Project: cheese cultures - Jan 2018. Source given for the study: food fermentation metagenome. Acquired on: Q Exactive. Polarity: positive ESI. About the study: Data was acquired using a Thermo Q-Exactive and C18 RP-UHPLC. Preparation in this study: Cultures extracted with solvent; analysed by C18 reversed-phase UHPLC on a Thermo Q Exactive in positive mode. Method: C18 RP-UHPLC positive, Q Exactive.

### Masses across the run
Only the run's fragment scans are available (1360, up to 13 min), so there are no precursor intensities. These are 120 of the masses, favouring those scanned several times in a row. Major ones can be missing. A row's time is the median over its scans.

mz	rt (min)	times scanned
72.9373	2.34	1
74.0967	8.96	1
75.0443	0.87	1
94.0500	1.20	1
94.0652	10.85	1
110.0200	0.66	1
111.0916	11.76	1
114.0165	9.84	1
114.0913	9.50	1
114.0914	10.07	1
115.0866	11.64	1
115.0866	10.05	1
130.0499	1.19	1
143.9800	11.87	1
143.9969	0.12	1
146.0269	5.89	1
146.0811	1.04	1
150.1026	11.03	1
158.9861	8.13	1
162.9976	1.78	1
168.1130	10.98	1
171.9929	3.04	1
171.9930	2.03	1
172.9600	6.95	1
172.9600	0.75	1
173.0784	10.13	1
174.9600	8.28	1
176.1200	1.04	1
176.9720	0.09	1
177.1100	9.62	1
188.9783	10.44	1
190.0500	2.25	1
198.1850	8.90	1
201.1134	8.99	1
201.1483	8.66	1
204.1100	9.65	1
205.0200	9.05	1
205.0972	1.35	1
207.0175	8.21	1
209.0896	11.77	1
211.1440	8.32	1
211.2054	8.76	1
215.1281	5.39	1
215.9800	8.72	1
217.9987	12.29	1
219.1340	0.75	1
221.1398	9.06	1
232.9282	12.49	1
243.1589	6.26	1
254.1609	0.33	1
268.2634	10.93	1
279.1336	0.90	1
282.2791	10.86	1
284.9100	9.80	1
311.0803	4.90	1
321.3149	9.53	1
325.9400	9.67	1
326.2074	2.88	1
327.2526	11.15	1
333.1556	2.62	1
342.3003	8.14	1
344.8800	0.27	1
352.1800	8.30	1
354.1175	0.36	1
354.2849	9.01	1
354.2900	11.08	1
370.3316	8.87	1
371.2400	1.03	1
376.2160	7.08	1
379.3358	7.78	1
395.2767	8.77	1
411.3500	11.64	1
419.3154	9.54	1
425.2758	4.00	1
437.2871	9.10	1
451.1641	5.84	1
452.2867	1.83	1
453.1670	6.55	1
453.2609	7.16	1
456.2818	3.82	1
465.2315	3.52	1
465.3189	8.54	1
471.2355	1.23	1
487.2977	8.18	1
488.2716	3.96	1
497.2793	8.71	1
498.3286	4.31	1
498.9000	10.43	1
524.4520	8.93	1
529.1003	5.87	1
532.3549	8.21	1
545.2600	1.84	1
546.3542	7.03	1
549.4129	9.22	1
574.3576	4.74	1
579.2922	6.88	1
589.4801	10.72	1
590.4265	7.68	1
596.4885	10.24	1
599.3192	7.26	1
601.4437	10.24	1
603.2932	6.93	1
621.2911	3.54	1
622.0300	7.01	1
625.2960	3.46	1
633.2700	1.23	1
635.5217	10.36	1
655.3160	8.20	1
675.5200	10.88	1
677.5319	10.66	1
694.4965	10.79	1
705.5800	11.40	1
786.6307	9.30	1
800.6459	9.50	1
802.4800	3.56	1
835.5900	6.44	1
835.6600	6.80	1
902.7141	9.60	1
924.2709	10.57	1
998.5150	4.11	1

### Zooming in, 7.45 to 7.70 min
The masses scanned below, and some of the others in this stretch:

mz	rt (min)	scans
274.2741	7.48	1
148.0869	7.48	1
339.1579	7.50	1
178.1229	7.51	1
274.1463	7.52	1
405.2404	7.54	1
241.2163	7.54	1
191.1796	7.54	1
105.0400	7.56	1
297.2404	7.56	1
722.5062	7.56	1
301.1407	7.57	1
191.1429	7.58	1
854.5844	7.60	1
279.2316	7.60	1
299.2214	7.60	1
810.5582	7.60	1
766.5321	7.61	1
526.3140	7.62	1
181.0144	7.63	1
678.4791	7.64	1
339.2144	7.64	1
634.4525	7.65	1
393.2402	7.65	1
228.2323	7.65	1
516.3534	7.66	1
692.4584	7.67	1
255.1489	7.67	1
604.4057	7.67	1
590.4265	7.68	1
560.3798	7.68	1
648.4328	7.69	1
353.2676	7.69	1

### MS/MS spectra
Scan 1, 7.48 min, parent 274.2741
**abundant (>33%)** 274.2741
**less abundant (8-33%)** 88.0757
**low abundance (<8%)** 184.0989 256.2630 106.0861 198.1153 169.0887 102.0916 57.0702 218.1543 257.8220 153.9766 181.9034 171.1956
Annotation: Tentatively Lauryldiethanolamine, CCCCCCCCCCCCN(CCO)CCO or a related isomer (C16H35NO2, [M+H]+). (p = 0.55).
Chance of each structure:
  Lauryldiethanolamine, CCCCCCCCCCCCN(CCO)CCO as [M+H]+, p=0.33
  Palmitic acid, CCCCCCCCCCCCCCCC(=O)O as [M+NH4]+, p=0.31
  none of these, p=0.36
Annotated peaks:
  274.2741 = C16H36NO2+ (precursor)
  256.2630 = C16H34NO+ loss of H2O
  106.0861 = C4H12NO2+
  102.0916 = C5H12NO+
  88.0757 = C4H10NO+
  57.0702 = C4H9+

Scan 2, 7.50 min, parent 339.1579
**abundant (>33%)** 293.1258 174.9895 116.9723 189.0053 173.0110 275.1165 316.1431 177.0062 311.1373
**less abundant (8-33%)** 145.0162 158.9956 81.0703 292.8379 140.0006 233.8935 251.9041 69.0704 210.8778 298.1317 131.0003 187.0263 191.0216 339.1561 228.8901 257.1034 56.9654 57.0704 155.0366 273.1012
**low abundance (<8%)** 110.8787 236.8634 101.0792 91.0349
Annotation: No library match. Formula: undetermined. By mass alone: 81.0703 C6H9+, 69.0704 C5H9+, 57.0704 C4H9+.

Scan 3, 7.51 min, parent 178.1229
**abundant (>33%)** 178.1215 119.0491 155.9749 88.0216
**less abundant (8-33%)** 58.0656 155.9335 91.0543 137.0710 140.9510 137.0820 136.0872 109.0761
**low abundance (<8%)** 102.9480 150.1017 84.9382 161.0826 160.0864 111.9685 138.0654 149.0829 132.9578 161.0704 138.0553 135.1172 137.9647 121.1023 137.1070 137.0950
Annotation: Composition C11H16NO+; not identified further.

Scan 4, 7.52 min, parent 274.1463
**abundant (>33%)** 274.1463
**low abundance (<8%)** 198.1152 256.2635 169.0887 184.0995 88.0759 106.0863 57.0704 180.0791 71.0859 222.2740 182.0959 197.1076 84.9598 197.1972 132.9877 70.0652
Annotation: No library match. Formula: undetermined. By mass alone: 106.0863 C4H12NO2+, 88.0759 C4H10NO+, 71.0859 C5H11+, 70.0652 C4H8N+, 57.0704 C4H9+. Possible markers: 70.0652 (proline immonium).

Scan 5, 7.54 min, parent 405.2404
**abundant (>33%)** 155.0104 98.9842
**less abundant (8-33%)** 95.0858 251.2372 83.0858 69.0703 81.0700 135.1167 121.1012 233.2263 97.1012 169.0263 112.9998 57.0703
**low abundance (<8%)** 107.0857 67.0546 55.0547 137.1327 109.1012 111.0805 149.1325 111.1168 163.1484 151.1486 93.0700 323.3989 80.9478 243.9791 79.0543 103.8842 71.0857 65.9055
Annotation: Best ion formula, uncertain: C20H38O6P+. (p = 0.59).
Annotated peaks:
  251.2372 = C17H31O+
  233.2263 = C17H29+
  169.0263 = C4H10O5P+
  155.0104 = C3H8O5P+
  137.1327 = C10H17+
  135.1167 = C10H15+
  121.1012 = C9H13+
  112.9998 = CH6O4P+
  107.0857 = C8H11+
  98.9842 = H4O4P+
  97.1012 = C7H13+
  95.0858 = C7H11+
  83.0858 = C6H11+
  81.0700 = C6H9+
  69.0703 = C5H9+
  67.0546 = C5H7+
  57.0703 = C4H9+
  55.0547 = C4H7+

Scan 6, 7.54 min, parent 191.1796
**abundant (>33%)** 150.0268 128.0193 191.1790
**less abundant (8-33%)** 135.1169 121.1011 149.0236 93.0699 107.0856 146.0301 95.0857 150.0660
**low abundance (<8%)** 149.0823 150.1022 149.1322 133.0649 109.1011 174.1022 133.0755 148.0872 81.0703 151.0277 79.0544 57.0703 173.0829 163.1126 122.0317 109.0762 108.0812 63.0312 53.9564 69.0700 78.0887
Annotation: Composition C14H23+; not identified further.

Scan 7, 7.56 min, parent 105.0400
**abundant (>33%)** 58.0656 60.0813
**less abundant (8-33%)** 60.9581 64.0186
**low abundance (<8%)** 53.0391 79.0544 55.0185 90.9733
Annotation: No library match. Formula: undetermined.

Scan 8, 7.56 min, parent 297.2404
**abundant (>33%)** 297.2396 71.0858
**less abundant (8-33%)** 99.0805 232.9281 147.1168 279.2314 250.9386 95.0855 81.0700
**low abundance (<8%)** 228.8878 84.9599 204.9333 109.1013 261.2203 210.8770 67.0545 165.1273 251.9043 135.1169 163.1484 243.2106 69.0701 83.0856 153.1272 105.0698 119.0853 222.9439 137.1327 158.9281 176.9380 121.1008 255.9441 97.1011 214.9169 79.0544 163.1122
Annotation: Composition C16H34NaO3+; not identified further. Another ion of the same compound would help confirm this.

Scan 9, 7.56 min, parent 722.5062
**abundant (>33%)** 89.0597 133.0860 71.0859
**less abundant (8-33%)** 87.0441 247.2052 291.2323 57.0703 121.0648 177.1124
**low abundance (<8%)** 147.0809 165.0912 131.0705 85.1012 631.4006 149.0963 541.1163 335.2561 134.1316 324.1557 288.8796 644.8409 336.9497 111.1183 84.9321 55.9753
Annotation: Tentatively CCCCCCCCCc1ccc(OCCOCCOCCOCCOCCOCCOCCOCCOCCOCCOCCO)cc1 or a related isomer (C37H68O12, [M+NH4]+). (p = 0.52).
Chance of each structure for C37H68O12 [M+NH4]+:
  CCCCCCCCCc1ccc(OCCOCCOCCOCCOCCOCCOCCOCCOCCOCCOCCO)cc1, p=0.37
  CCCCCCC(C)(C)c1ccc(OCCOCCOCCOCCOCCOCCOCCOCCOCCOCCOCCO)cc1, p=0.11
  CCC(C)CCC(CC)c1ccc(OCCOCCOCCOCCOCCOCCOCCOCCOCCOCCOCCO)cc1, p=0.06
  none of these, p=0.46
Annotated peaks:
  291.2323 = C19H31O2+
  247.2052 = C17H27O+
  177.1124 = C8H17O4+
  165.0912 = C10H13O2+
  149.0963 = C10H13O+
  147.0809 = C10H11O+
  133.0860 = C6H13O3+
  131.0705 = C6H11O3+
  121.0648 = C8H9O+
  89.0597 = C4H9O2+
  87.0441 = C4H7O2+
  85.1012 = C6H13+
  71.0859 = C5H11+
  57.0703 = C4H9+

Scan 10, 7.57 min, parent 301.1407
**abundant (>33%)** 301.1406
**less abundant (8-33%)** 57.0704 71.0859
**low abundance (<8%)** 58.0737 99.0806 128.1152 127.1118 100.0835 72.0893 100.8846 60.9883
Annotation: Best ion formula, uncertain: C16H22NaO4+. (p = 0.74).
Annotated peaks:
  301.1406 = C16H22NaO4+ (precursor)
  127.1118 = C8H15O+
  99.0806 = C6H11O+
  71.0859 = C5H11+
  57.0704 = C4H9+

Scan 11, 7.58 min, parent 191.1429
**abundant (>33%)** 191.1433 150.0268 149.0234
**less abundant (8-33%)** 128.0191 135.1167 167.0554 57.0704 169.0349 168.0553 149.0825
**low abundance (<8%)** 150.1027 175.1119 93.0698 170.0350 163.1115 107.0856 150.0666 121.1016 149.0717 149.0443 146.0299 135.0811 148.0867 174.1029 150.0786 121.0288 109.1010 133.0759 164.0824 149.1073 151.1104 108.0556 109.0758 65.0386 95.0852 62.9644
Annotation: Best ion formula, uncertain: C13H19O+. Possibly formed in the source.

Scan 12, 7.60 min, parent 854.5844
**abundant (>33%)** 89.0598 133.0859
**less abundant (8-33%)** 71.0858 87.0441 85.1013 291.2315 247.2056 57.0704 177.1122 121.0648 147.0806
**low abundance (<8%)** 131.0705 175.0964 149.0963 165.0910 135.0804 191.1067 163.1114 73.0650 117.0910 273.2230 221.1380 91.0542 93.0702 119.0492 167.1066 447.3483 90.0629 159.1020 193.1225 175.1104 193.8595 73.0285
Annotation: Tentatively CCCCCCCCCc1ccc(OCCOCCOCCOCCOCCOCCOCCOCCOCCOCCOCCOCCOCCOCCO)cc1 or a related isomer (C43H80O15, [M+NH4]+). (p = 0.52).
Chance of each structure for C43H80O15 [M+NH4]+:
  CCCCCCCCCc1ccc(OCCOCCOCCOCCOCCOCCOCCOCCOCCOCCOCCOCCOCCOCCO)cc1, p=0.33
  CCC(C)CCC(CC)c1ccc(OCCOCCOCCOCCOCCOCCOCCOCCOCCOCCOCCOCCOCCOCCO)cc1, p=0.06
  CCCCCCC(C)(C)c1ccc(OCCOCCOCCOCCOCCOCCOCCOCCOCCOCCOCCOCCOCCOCCO)cc1, p=0.04
  none of these, p=0.57
Annotated peaks:
  291.2315 = C19H31O2+
  247.2056 = C17H27O+
  177.1122 = C8H17O4+
  175.0964 = C8H15O4+
  165.0910 = C10H13O2+
  149.0963 = C10H13O+
  147.0806 = C10H11O+
  133.0859 = C6H13O3+
  131.0705 = C6H11O3+
  121.0648 = C8H9O+
  89.0598 = C4H9O2+
  87.0441 = C4H7O2+
  85.1013 = C6H13+
  71.0858 = C5H11+
  57.0704 = C4H9+

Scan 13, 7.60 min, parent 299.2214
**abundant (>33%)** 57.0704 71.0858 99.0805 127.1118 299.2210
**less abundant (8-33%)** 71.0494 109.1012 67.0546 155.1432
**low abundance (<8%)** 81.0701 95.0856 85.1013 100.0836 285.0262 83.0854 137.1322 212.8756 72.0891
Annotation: Best ion formula, uncertain: C17H31O4+. The call may need more than this one scan. (p = 0.71).
Annotated peaks:
  299.2210 = C17H31O4+ (precursor)
  155.1432 = C10H19O+
  127.1118 = C8H15O+
  109.1012 = C8H13+
  99.0805 = C6H11O+
  95.0856 = C7H11+
  85.1013 = C6H13+
  81.0701 = C6H9+
  71.0858 = C5H11+
  71.0494 = C4H7O+
  67.0546 = C5H7+
  57.0704 = C4H9+

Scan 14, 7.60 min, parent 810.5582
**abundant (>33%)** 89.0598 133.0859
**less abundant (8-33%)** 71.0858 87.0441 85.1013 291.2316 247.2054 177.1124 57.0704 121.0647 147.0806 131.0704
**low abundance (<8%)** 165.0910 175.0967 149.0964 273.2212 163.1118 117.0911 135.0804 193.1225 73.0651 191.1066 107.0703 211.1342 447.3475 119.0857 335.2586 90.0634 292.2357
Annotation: Tentatively CCCCCCCCCc1ccc(OCCOCCOCCOCCOCCOCCOCCOCCOCCOCCOCCOCCOCCO)cc1 or a related isomer (C41H76O14, [M+NH4]+). (p = 0.52).
Chance of each structure for C41H76O14 [M+NH4]+:
  CCCCCCCCCc1ccc(OCCOCCOCCOCCOCCOCCOCCOCCOCCOCCOCCOCCOCCO)cc1, p=0.23
  CCCCCCC(C)(C)c1ccc(OCCOCCOCCOCCOCCOCCOCCOCCOCCOCCOCCOCCOCCO)cc1, p=0.05
  CCC(C)CCC(CC)c1ccc(OCCOCCOCCOCCOCCOCCOCCOCCOCCOCCOCCOCCOCCO)cc1, p=0.05
  CCCCCC(C)(CC)c1ccc(OCCOCCOCCOCCOCCOCCOCCOCCOCCOCCOCCOCCOCCO)cc1, p=0.03
  none of these, p=0.64
Annotated peaks:
  291.2316 = C19H31O2+
  247.2054 = C17H27O+
  177.1124 = C8H17O4+
  175.0967 = C8H15O4+
  165.0910 = C10H13O2+
  147.0806 = C10H11O+
  133.0859 = C6H13O3+
  131.0704 = C6H11O3+
  121.0647 = C8H9O+
  89.0598 = C4H9O2+
  87.0441 = C4H7O2+
  85.1013 = C6H13+
  71.0858 = C5H11+
  57.0704 = C4H9+

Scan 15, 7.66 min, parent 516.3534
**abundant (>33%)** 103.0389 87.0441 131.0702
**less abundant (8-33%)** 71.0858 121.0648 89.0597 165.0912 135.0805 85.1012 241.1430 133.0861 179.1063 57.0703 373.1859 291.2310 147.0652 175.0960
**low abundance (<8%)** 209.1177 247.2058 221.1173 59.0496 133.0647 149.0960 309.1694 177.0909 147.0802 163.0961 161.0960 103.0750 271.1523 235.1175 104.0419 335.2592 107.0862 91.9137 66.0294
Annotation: Tentatively CCCCCCCCCc1ccc(OCCOCCOCCOCCOCCOCC(=O)O)cc1 or a related isomer (C27H46O8, [M+NH4]+). (p = 0.52).
Chance of each structure for C27H46O8 [M+NH4]+:
  CCCCCCCCCc1ccc(OCCOCCOCCOCCOCCOCC(=O)O)cc1, p=0.42
  CCC(C)CCC(CC)c1ccc(OCCOCCOCCOCCOCCOCC(=O)O)cc1, p=0.08
  none of these, p=0.50
Annotated peaks:
  373.1859 = C18H29O8+
  291.2310 = C19H31O2+
  247.2058 = C17H27O+
  241.1430 = C13H21O4+
  221.1173 = C13H17O3+
  209.1177 = C12H17O3+
  179.1063 = C11H15O2+
  175.0960 = C8H15O4+
  165.0912 = C10H13O2+
  147.0652 = C6H11O4+
  135.0805 = C9H11O+
  131.0702 = C6H11O3+
  121.0648 = C8H9O+
  103.0389 = C4H7O3+
  87.0441 = C4H7O2+
  85.1012 = C6H13+
  71.0858 = C5H11+
  59.0496 = C3H7O+
  57.0703 = C4H9+

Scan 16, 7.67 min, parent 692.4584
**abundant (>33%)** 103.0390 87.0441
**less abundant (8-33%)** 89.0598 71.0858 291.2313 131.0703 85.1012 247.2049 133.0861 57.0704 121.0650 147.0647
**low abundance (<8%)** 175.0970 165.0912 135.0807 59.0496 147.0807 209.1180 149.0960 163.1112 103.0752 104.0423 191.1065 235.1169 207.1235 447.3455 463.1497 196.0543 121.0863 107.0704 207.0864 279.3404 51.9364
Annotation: Tentatively CCCCCCCCCc1ccc(OCCOCCOCCOCCOCCOCCOCCOCCOCCOCC(=O)O)cc1 or a related isomer (C35H62O12, [M+NH4]+). (p = 0.53).
Chance of each structure for C35H62O12 [M+NH4]+:
  CCCCCCCCCc1ccc(OCCOCCOCCOCCOCCOCCOCCOCCOCCOCC(=O)O)cc1, p=0.42
  CCC(C)CCC(CC)c1ccc(OCCOCCOCCOCCOCCOCCOCCOCCOCCOCC(=O)O)cc1, p=0.06
  none of these, p=0.52
Annotated peaks:
  291.2313 = C19H31O2+
  247.2049 = C17H27O+
  175.0970 = C8H15O4+
  165.0912 = C10H13O2+
  147.0807 = C10H11O+
  147.0647 = C6H11O4+
  135.0807 = C9H11O+
  133.0861 = C6H13O3+
  131.0703 = C6H11O3+
  121.0650 = C8H9O+
  103.0390 = C4H7O3+
  89.0598 = C4H9O2+
  87.0441 = C4H7O2+
  85.1012 = C6H13+
  71.0858 = C5H11+
  59.0496 = C3H7O+
  57.0704 = C4H9+

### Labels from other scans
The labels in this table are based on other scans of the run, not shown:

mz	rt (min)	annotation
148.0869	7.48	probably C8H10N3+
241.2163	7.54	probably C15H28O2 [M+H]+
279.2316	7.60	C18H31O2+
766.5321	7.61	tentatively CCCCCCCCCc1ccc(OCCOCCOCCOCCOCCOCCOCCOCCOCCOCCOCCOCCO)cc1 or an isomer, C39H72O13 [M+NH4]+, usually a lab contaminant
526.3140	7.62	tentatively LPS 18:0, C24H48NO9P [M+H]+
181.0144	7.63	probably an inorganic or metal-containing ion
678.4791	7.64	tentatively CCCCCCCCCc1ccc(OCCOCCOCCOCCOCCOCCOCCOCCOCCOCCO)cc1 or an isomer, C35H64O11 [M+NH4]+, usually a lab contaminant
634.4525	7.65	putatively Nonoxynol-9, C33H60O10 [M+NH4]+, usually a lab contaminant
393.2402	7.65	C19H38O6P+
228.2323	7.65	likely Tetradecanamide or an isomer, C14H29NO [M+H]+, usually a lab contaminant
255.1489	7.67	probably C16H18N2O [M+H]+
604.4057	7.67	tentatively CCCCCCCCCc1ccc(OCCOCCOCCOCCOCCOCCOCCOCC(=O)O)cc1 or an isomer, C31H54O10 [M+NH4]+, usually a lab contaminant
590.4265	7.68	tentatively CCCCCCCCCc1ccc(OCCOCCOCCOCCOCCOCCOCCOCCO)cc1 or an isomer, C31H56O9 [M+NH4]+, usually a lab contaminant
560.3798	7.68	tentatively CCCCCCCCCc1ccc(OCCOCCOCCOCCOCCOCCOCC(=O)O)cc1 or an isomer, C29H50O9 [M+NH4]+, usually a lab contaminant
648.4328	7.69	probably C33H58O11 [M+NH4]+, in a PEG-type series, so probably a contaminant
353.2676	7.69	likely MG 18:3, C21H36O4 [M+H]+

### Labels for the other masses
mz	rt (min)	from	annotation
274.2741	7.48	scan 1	tentatively Lauryldiethanolamine or an isomer, C16H35NO2 [M+H]+, usually a lab contaminant
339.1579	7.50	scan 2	unassigned
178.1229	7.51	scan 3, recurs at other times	probably C11H16NO+ (perhaps background, or a peak's tail)
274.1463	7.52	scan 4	unassigned
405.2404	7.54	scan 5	tentatively C20H38O6P+
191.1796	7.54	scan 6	probably C14H23+
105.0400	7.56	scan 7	unassigned
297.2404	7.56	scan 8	probably C16H34NaO3+
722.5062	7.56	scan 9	tentatively CCCCCCCCCc1ccc(OCCOCCOCCOCCOCCOCCOCCOCCOCCOCCOCCO)cc1 or an isomer, C37H68O12 [M+NH4]+, usually a lab contaminant
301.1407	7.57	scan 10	tentatively C16H22NaO4+
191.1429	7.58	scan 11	tentatively C13H19O+
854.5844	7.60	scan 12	tentatively CCCCCCCCCc1ccc(OCCOCCOCCOCCOCCOCCOCCOCCOCCOCCOCCOCCOCCOCCO)cc1 or an isomer, C43H80O15 [M+NH4]+, usually a lab contaminant
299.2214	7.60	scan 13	tentatively C17H31O4+
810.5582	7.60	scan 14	tentatively CCCCCCCCCc1ccc(OCCOCCOCCOCCOCCOCCOCCOCCOCCOCCOCCOCCOCCO)cc1 or an isomer, C41H76O14 [M+NH4]+, usually a lab contaminant
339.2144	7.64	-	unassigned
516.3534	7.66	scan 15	tentatively CCCCCCCCCc1ccc(OCCOCCOCCOCCOCCOCC(=O)O)cc1 or an isomer, C27H46O8 [M+NH4]+, usually a lab contaminant
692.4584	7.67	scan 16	tentatively CCCCCCCCCc1ccc(OCCOCCOCCOCCOCCOCCOCCOCCOCCOCC(=O)O)cc1 or an isomer, C35H62O12 [M+NH4]+, usually a lab contaminant